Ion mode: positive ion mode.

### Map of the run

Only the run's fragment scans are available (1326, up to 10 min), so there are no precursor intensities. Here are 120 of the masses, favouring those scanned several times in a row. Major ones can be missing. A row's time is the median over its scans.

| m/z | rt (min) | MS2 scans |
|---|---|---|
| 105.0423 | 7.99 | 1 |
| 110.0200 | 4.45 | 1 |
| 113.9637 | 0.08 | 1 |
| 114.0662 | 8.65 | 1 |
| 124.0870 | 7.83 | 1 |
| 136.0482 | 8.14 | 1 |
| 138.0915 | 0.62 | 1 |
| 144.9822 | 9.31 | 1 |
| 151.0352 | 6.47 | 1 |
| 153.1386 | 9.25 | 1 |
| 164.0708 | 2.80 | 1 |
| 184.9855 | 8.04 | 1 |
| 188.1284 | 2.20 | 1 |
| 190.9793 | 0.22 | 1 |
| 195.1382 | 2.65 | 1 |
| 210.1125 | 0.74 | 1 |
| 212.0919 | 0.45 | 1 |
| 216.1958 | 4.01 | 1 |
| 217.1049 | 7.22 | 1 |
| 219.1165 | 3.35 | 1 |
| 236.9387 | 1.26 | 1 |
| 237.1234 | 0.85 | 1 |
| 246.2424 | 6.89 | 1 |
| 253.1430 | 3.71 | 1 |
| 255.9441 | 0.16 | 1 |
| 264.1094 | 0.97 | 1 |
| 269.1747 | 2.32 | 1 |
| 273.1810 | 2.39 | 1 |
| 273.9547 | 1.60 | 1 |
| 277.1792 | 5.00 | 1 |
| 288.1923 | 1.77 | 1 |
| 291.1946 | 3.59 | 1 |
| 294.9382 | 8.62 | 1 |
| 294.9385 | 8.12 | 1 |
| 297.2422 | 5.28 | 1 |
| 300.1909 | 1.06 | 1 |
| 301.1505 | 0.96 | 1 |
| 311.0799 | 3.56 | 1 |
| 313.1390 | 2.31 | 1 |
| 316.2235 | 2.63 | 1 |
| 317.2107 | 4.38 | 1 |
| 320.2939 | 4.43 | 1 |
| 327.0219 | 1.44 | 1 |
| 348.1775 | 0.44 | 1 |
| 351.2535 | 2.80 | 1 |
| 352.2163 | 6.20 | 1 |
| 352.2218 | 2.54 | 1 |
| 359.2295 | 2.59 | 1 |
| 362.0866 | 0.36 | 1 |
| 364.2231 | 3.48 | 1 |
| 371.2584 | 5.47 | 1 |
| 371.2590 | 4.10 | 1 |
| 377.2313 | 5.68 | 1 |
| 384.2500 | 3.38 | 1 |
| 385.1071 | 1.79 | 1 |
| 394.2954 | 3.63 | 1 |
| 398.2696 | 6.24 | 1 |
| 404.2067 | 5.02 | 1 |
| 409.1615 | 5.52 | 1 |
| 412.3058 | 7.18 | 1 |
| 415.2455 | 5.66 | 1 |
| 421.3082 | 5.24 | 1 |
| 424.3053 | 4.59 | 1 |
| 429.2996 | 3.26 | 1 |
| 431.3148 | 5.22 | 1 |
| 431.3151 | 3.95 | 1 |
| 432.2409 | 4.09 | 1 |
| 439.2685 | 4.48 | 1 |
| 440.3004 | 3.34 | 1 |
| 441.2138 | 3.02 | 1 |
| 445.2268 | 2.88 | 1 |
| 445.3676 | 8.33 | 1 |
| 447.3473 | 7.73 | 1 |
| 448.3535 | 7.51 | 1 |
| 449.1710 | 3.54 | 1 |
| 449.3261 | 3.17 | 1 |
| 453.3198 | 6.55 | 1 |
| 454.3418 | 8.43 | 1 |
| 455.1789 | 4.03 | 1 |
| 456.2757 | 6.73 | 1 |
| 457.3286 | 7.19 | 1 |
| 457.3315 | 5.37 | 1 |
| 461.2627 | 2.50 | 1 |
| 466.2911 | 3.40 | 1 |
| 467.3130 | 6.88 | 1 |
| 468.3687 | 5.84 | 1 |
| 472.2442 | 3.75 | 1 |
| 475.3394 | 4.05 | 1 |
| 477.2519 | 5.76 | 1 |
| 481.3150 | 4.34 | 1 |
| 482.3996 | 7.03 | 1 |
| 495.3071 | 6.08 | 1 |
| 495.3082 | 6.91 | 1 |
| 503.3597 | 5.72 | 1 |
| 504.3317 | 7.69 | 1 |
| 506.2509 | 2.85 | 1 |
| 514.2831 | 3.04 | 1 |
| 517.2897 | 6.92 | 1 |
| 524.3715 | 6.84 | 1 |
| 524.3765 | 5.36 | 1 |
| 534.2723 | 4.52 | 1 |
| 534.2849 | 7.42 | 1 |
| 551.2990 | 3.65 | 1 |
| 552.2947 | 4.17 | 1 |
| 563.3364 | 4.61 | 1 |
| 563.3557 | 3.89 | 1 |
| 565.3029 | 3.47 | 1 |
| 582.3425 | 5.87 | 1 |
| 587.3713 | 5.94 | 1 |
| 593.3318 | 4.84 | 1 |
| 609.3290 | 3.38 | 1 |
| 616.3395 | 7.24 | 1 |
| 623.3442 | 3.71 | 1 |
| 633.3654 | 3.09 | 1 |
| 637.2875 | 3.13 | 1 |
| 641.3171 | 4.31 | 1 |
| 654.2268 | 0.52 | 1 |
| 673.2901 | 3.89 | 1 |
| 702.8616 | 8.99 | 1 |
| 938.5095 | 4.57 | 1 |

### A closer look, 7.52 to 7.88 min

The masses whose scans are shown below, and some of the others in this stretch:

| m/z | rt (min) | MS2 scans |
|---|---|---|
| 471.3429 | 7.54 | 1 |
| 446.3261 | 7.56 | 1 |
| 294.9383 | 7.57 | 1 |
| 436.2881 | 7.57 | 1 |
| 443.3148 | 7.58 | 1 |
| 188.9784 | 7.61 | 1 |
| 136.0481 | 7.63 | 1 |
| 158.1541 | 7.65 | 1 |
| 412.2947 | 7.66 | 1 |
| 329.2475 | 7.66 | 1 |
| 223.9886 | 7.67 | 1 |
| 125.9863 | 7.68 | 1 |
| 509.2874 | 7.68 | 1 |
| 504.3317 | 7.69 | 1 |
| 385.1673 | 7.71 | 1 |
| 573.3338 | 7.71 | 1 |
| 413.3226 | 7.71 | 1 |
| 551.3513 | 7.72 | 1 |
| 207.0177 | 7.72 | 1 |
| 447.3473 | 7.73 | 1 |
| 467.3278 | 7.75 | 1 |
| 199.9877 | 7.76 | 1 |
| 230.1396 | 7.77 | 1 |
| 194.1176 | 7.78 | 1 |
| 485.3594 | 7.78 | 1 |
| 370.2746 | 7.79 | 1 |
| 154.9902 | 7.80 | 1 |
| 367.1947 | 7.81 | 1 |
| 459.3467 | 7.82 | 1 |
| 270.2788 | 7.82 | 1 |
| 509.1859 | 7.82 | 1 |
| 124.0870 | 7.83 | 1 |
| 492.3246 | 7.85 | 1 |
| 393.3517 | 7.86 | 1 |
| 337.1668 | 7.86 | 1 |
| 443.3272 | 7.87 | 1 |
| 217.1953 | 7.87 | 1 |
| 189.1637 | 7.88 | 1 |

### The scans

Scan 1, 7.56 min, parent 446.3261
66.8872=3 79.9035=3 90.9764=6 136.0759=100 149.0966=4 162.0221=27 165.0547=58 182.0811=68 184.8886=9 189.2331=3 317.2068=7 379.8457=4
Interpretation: Ion formula C27H44NO4+; adduct and structure open.
Peak formulas, by exact mass:
  182.0811 C9H12NO3+
  165.0547 C9H9O3+
  136.0759 C8H10NO+

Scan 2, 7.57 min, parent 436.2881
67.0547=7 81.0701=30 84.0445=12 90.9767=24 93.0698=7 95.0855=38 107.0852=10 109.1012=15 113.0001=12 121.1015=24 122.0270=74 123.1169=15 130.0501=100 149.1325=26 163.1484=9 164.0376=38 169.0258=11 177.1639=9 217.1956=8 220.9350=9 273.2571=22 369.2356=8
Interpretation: Level 3: related to the [M+H]+ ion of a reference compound, CC(=O)NC(CSCC=C(C)CCC=C(C)CCC=C(C)C)C(=O)O, with +C5H8 (+68.0626 Da). Likely C25H41NO3S, observed as [M+H]+. The scaffold is a hypothesis.
Peak formulas, by exact mass:
  273.2571 C20H33+
  217.1956 C16H25+
  177.1639 C13H21+
  164.0376 C5H10NO3S+
  163.1484 C12H19+
  149.1325 C11H17+
  130.0501 C5H8NO3+
  123.1169 C9H15+
  122.0270 C3H8NO2S+
  121.1015 C9H13+
  109.1012 C8H13+
  107.0852 C8H11+
  95.0855 C7H11+
  93.0698 C7H9+
  84.0445 C4H6NO+
  81.0701 C6H9+
  67.0547 C5H7+

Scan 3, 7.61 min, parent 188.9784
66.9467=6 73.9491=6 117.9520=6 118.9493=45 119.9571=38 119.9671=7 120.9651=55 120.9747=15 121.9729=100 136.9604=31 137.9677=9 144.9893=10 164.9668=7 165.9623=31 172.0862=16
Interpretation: Likely inorganic or metal-containing ion.

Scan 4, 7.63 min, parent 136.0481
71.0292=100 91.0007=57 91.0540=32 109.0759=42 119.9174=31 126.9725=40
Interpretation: Tentative composition C4H7N3NaO+. This ion alone may not settle the call.

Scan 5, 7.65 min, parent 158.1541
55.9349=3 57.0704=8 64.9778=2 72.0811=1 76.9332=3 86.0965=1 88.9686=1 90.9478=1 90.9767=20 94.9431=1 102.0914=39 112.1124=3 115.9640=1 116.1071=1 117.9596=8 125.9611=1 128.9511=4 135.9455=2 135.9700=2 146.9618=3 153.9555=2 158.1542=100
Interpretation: C9H20NO+; most likely C9H19NO as [M+H]+. No structure assigned.
Peak formulas, by exact mass:
  158.1542 C9H20NO+ precursor
  112.1124 C7H14N+ loss of C2H6O
  102.0914 C5H12NO+ loss of C4H8
  57.0704 C4H9+

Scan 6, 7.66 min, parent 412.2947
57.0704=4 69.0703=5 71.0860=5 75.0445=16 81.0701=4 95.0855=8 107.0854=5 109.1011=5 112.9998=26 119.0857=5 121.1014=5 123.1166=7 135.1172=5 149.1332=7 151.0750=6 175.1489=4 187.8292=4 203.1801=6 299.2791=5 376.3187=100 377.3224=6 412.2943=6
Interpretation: Precursor loses HCl to 376.3187. Small ions: 149.1332 C11H17+, 123.1166 C9H15+, 121.1014 C9H13+, 107.0854 C8H11+, 95.0855 C7H11+, 75.0445 C3H7O2+.

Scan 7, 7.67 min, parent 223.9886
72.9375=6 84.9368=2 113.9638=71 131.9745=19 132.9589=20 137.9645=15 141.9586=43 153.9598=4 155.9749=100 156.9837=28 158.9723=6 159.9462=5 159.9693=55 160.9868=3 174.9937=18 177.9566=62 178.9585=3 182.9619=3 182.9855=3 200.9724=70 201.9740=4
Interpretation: Likely inorganic or metal-containing ion.

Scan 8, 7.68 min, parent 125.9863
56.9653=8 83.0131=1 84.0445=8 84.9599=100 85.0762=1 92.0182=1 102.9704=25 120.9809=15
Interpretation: Probably not a sample metabolite as such: calcium adduct ion, CaC3H4NO2+.

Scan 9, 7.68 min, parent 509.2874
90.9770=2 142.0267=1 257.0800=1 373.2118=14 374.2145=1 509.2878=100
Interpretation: Ion formula C29H42NaO6+; adduct and structure open. This ion alone may not settle the call.

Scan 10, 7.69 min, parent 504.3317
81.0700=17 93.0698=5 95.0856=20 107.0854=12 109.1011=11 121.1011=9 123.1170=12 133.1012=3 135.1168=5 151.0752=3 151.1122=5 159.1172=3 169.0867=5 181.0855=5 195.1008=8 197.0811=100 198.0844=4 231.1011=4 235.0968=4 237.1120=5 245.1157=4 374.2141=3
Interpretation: C29H46NO6+; most likely C29H42O6 as [M+NH4]+. No structure assigned.
Peak formulas, by exact mass:
  237.1120 C13H17O4+
  235.0968 C13H15O4+
  197.0811 C10H13O4+
  195.1008 C11H15O3+
  181.0855 C10H13O3+
  169.0867 C9H13O3+
  151.1122 C10H15O+
  135.1168 C10H15+
  123.1170 C9H15+
  121.1011 C9H13+
  109.1011 C8H13+
  107.0854 C8H11+
  95.0856 C7H11+
  93.0698 C7H9+
  81.0700 C6H9+

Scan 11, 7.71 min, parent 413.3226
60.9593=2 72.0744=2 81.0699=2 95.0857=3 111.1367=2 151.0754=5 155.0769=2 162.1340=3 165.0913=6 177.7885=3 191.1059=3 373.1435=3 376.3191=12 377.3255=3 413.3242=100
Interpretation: Small ions: 95.0857 C7H11+, 81.0699 C6H9+.

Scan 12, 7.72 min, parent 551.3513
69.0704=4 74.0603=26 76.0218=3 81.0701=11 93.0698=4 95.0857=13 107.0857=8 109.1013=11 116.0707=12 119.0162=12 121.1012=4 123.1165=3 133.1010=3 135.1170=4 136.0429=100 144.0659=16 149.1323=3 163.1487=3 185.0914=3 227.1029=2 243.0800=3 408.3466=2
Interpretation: Tentative composition C30H51N2O5S+.
Peak formulas, by exact mass:
  144.0659 C6H10NO3+
  136.0429 C4H10NO2S+
  119.0162 C4H7O2S+
  116.0707 C5H10NO2+
  109.1013 C8H13+
  107.0857 C8H11+
  95.0857 C7H11+
  81.0701 C6H9+
  74.0603 C3H8NO+

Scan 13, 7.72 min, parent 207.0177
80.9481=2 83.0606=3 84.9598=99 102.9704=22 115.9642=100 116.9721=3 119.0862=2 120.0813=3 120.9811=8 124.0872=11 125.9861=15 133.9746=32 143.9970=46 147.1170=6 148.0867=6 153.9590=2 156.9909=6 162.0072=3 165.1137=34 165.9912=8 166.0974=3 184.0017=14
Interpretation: Likely inorganic or metal-containing ion. This scan alone may not settle the call.

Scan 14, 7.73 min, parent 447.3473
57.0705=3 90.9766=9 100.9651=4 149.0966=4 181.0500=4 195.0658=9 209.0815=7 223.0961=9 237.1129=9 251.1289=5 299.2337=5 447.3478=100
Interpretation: Tentative composition C28H47O4+. This scan alone may not settle the call.
Peak formulas, by exact mass:
  447.3478 C28H47O4+ precursor
  251.1289 C14H19O4+
  237.1129 C13H17O4+
  223.0961 C12H15O4+
  209.0815 C11H13O4+
  195.0658 C10H11O4+
  181.0500 C9H9O4+
  149.0966 C10H13O+
  57.0705 C4H9+

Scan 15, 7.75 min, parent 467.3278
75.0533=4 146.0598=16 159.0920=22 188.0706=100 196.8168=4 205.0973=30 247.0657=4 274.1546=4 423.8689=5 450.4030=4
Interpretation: C29H43N2O3+; most likely C29H42N2O3 as [M+H]+. No structure assigned.
Peak formulas, by exact mass:
  205.0973 C11H13N2O2+
  188.0706 C11H10NO2+
  159.0920 C10H11N2+
  146.0598 C9H8NO+

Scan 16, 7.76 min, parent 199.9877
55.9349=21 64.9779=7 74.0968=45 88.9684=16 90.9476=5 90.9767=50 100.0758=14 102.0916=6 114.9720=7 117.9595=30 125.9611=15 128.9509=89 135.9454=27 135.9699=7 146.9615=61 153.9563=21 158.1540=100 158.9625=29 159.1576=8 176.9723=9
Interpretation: Likely inorganic or metal-containing ion.

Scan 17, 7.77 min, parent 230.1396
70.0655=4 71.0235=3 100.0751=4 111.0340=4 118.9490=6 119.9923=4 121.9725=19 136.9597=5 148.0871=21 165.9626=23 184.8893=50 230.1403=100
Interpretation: Tentative composition C12H16N5+. This ion alone may not settle the call.

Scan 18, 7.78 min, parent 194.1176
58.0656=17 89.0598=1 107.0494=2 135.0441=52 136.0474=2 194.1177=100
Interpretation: Tentatively (4-carboxyphenyl)methyl-trimethylazanium, C[N+](C)(C)Cc1ccc(C(=O)O)cc1 (C11H16NO2, [M]+).
Ranked candidates for C11H16NO2 [M]+:
  (4-carboxyphenyl)methyl-trimethylazanium, C[N+](C)(C)Cc1ccc(C(=O)O)cc1: 0.58
  (3-carboxyphenyl)methyl-trimethylazanium, C[N+](C)(C)Cc1cccc(C(=O)O)c1: 0.06
  other: 0.36
Peak formulas, by exact mass:
  194.1177 C11H16NO2+ precursor
  135.0441 C8H7O2+ loss of C3H9N
  107.0494 C7H7O+ loss of C4H9NO
  58.0656 C3H8N+

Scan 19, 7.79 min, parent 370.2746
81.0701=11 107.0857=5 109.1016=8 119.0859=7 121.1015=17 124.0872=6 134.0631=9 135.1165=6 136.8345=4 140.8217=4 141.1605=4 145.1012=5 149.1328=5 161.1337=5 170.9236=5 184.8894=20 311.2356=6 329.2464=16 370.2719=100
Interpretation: Small ions: 149.1328 C11H17+, 145.1012 C11H13+, 135.1165 C10H15+, 121.1015 C9H13+, 119.0859 C9H11+, 109.1016 C8H13+, 107.0857 C8H11+, 81.0701 C6H9+.

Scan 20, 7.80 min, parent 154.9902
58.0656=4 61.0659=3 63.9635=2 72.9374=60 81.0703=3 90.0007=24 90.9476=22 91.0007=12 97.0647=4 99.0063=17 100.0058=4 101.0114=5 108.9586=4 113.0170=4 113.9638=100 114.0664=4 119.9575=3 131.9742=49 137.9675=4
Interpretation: Probably not a sample metabolite as such: iron adduct ion, FeC4H7N2O+.

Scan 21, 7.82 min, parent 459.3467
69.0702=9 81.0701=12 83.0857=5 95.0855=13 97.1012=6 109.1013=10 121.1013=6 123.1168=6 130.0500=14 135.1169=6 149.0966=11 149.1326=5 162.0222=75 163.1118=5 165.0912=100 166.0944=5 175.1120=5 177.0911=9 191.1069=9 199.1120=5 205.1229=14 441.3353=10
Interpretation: C29H47O4+; most likely C29H46O4 as [M+H]+. No structure assigned.
Ranked candidates for C29H46O4 [M+H]+:
  CC(=CCCC(C)CCCC(C)CCCC1(C)CCc2c(C)c(O)c(C)c(C)c2O1)C(=O)O (in silico): 0.14
  Cc1c(C)c2c(c(C=O)c1O)CCC(C)(C(=O)CCC(C)CCCC(C)CCCC(C)C)O2: 0.10
  other: 0.76
Peak formulas, by exact mass:
  441.3353 C29H45O3+ loss of H2O
  205.1229 C13H17O2+
  199.1120 C14H15O+
  191.1069 C12H15O2+
  177.0911 C11H13O2+
  175.1120 C12H15O+
  165.0912 C10H13O2+
  163.1118 C11H15O+
  149.1326 C11H17+
  149.0966 C10H13O+
  135.1169 C10H15+
  123.1168 C9H15+
  121.1013 C9H13+
  109.1013 C8H13+
  97.1012 C7H13+
  95.0855 C7H11+
  83.0857 C6H11+
  81.0701 C6H9+
  69.0702 C5H9+

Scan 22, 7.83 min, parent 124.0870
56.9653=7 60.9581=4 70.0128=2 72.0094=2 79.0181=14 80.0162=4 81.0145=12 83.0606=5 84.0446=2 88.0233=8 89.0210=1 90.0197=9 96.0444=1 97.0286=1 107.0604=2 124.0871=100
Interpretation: Tentative composition C6H10N3+.

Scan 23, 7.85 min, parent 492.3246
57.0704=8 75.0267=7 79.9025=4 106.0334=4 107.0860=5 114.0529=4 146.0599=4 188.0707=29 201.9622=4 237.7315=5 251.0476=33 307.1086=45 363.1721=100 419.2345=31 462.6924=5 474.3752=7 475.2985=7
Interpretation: Tentatively bis(2,4-ditert-butylphenyl) hydrogen phosphate, CC(C)(C)c1ccc(OP(=O)(O)Oc2ccc(C(C)(C)C)cc2C(C)(C)C)c(C(C)(C)C)c1 (C28H43O4P, [M+NH4]+). Class: Organic phosphoric acids and derivatives.
Ranked candidates for C28H43O4P [M+NH4]+:
  bis(2,4-ditert-butylphenyl) hydrogen phosphate, CC(C)(C)c1ccc(OP(=O)(O)Oc2ccc(C(C)(C)C)cc2C(C)(C)C)c(C(C)(C)C)c1: 0.61
  bis(2,6-ditert-butylphenyl) hydrogen phosphate, CC(C)(C)c1cccc(C(C)(C)C)c1OP(=O)(O)Oc1c(C(C)(C)C)cccc1C(C)(C)C: 0.04
  bis(3,5-ditert-butylphenyl) hydrogen phosphate, CC(C)(C)c1cc(OP(=O)(O)Oc2cc(C(C)(C)C)cc(C(C)(C)C)c2)cc(C(C)(C)C)c1: 0.03
  other: 0.32
Peak formulas, by exact mass:
  475.2985 C28H44O4P+ loss of NH3
  419.2345 C24H36O4P+ loss of C4H11N
  363.1721 C20H28O4P+
  307.1086 C16H20O4P+
  251.0476 C12H12O4P+
  107.0860 C8H11+
  57.0704 C4H9+

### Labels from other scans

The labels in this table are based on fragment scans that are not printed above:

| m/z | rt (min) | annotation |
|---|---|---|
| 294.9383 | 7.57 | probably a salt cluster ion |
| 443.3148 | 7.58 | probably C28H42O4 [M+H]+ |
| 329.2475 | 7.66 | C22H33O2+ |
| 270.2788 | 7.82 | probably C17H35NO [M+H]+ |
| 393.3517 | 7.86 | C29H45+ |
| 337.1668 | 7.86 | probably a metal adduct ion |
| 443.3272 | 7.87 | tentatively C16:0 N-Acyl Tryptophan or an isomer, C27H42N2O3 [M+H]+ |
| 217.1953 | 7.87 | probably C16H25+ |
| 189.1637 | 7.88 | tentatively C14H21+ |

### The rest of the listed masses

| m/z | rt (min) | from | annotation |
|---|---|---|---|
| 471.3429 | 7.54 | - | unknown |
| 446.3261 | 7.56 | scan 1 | C27H44NO4+ |
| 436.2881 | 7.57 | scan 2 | probably C25H41NO3S [M+H]+ |
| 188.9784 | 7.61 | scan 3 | probably an inorganic or metal-containing ion |
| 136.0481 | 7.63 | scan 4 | tentatively C4H7N3NaO+ |
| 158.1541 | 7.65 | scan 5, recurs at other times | probably C9H19NO [M+H]+ (perhaps background, or a peak's tail) |
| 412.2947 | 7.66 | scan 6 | unknown |
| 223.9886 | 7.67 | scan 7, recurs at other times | probably an inorganic or metal-containing ion (perhaps background, or a peak's tail) |
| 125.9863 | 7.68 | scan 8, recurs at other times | probably a calcium adduct ion (perhaps background, or a peak's tail) |
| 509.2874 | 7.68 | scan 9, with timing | probably [M+Na]+ of the molecule that gives 504.3317 (C29H42O6) |
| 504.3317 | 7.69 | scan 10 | probably C29H42O6 [M+NH4]+ |
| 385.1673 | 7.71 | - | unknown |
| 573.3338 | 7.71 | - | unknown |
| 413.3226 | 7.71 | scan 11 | unknown |
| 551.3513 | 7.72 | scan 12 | tentatively C30H51N2O5S+ |
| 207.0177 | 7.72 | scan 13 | probably an inorganic or metal-containing ion |
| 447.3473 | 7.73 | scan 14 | tentatively C28H47O4+ |
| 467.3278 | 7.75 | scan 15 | probably C29H42N2O3 [M+H]+ |
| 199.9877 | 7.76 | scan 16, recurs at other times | probably an inorganic or metal-containing ion (perhaps background, or a peak's tail) |
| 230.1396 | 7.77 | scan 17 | tentatively C12H16N5+ |
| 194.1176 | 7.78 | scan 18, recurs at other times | tentatively (4-carboxyphenyl)methyl-trimethylazanium, C11H16NO2 [M]+, usually a lab contaminant (perhaps background, or a peak's tail) |
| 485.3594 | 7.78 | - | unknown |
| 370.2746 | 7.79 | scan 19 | unknown |
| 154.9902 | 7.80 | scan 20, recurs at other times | probably an iron adduct ion (perhaps background, or a peak's tail) |
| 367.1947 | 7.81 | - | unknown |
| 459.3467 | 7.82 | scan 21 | probably C29H46O4 [M+H]+ |
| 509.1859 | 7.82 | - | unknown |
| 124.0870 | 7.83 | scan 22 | tentatively C6H10N3+ |
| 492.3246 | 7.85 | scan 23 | tentatively bis(2,4-ditert-butylphenyl) hydrogen phosphate, C28H43O4P [M+NH4]+, usually a lab contaminant |

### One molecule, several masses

- At 7.69 min, 2 masses probably come from one molecule, C29H42O6: 504.3317 [M+NH4]+ and 509.2874 [M+Na]+.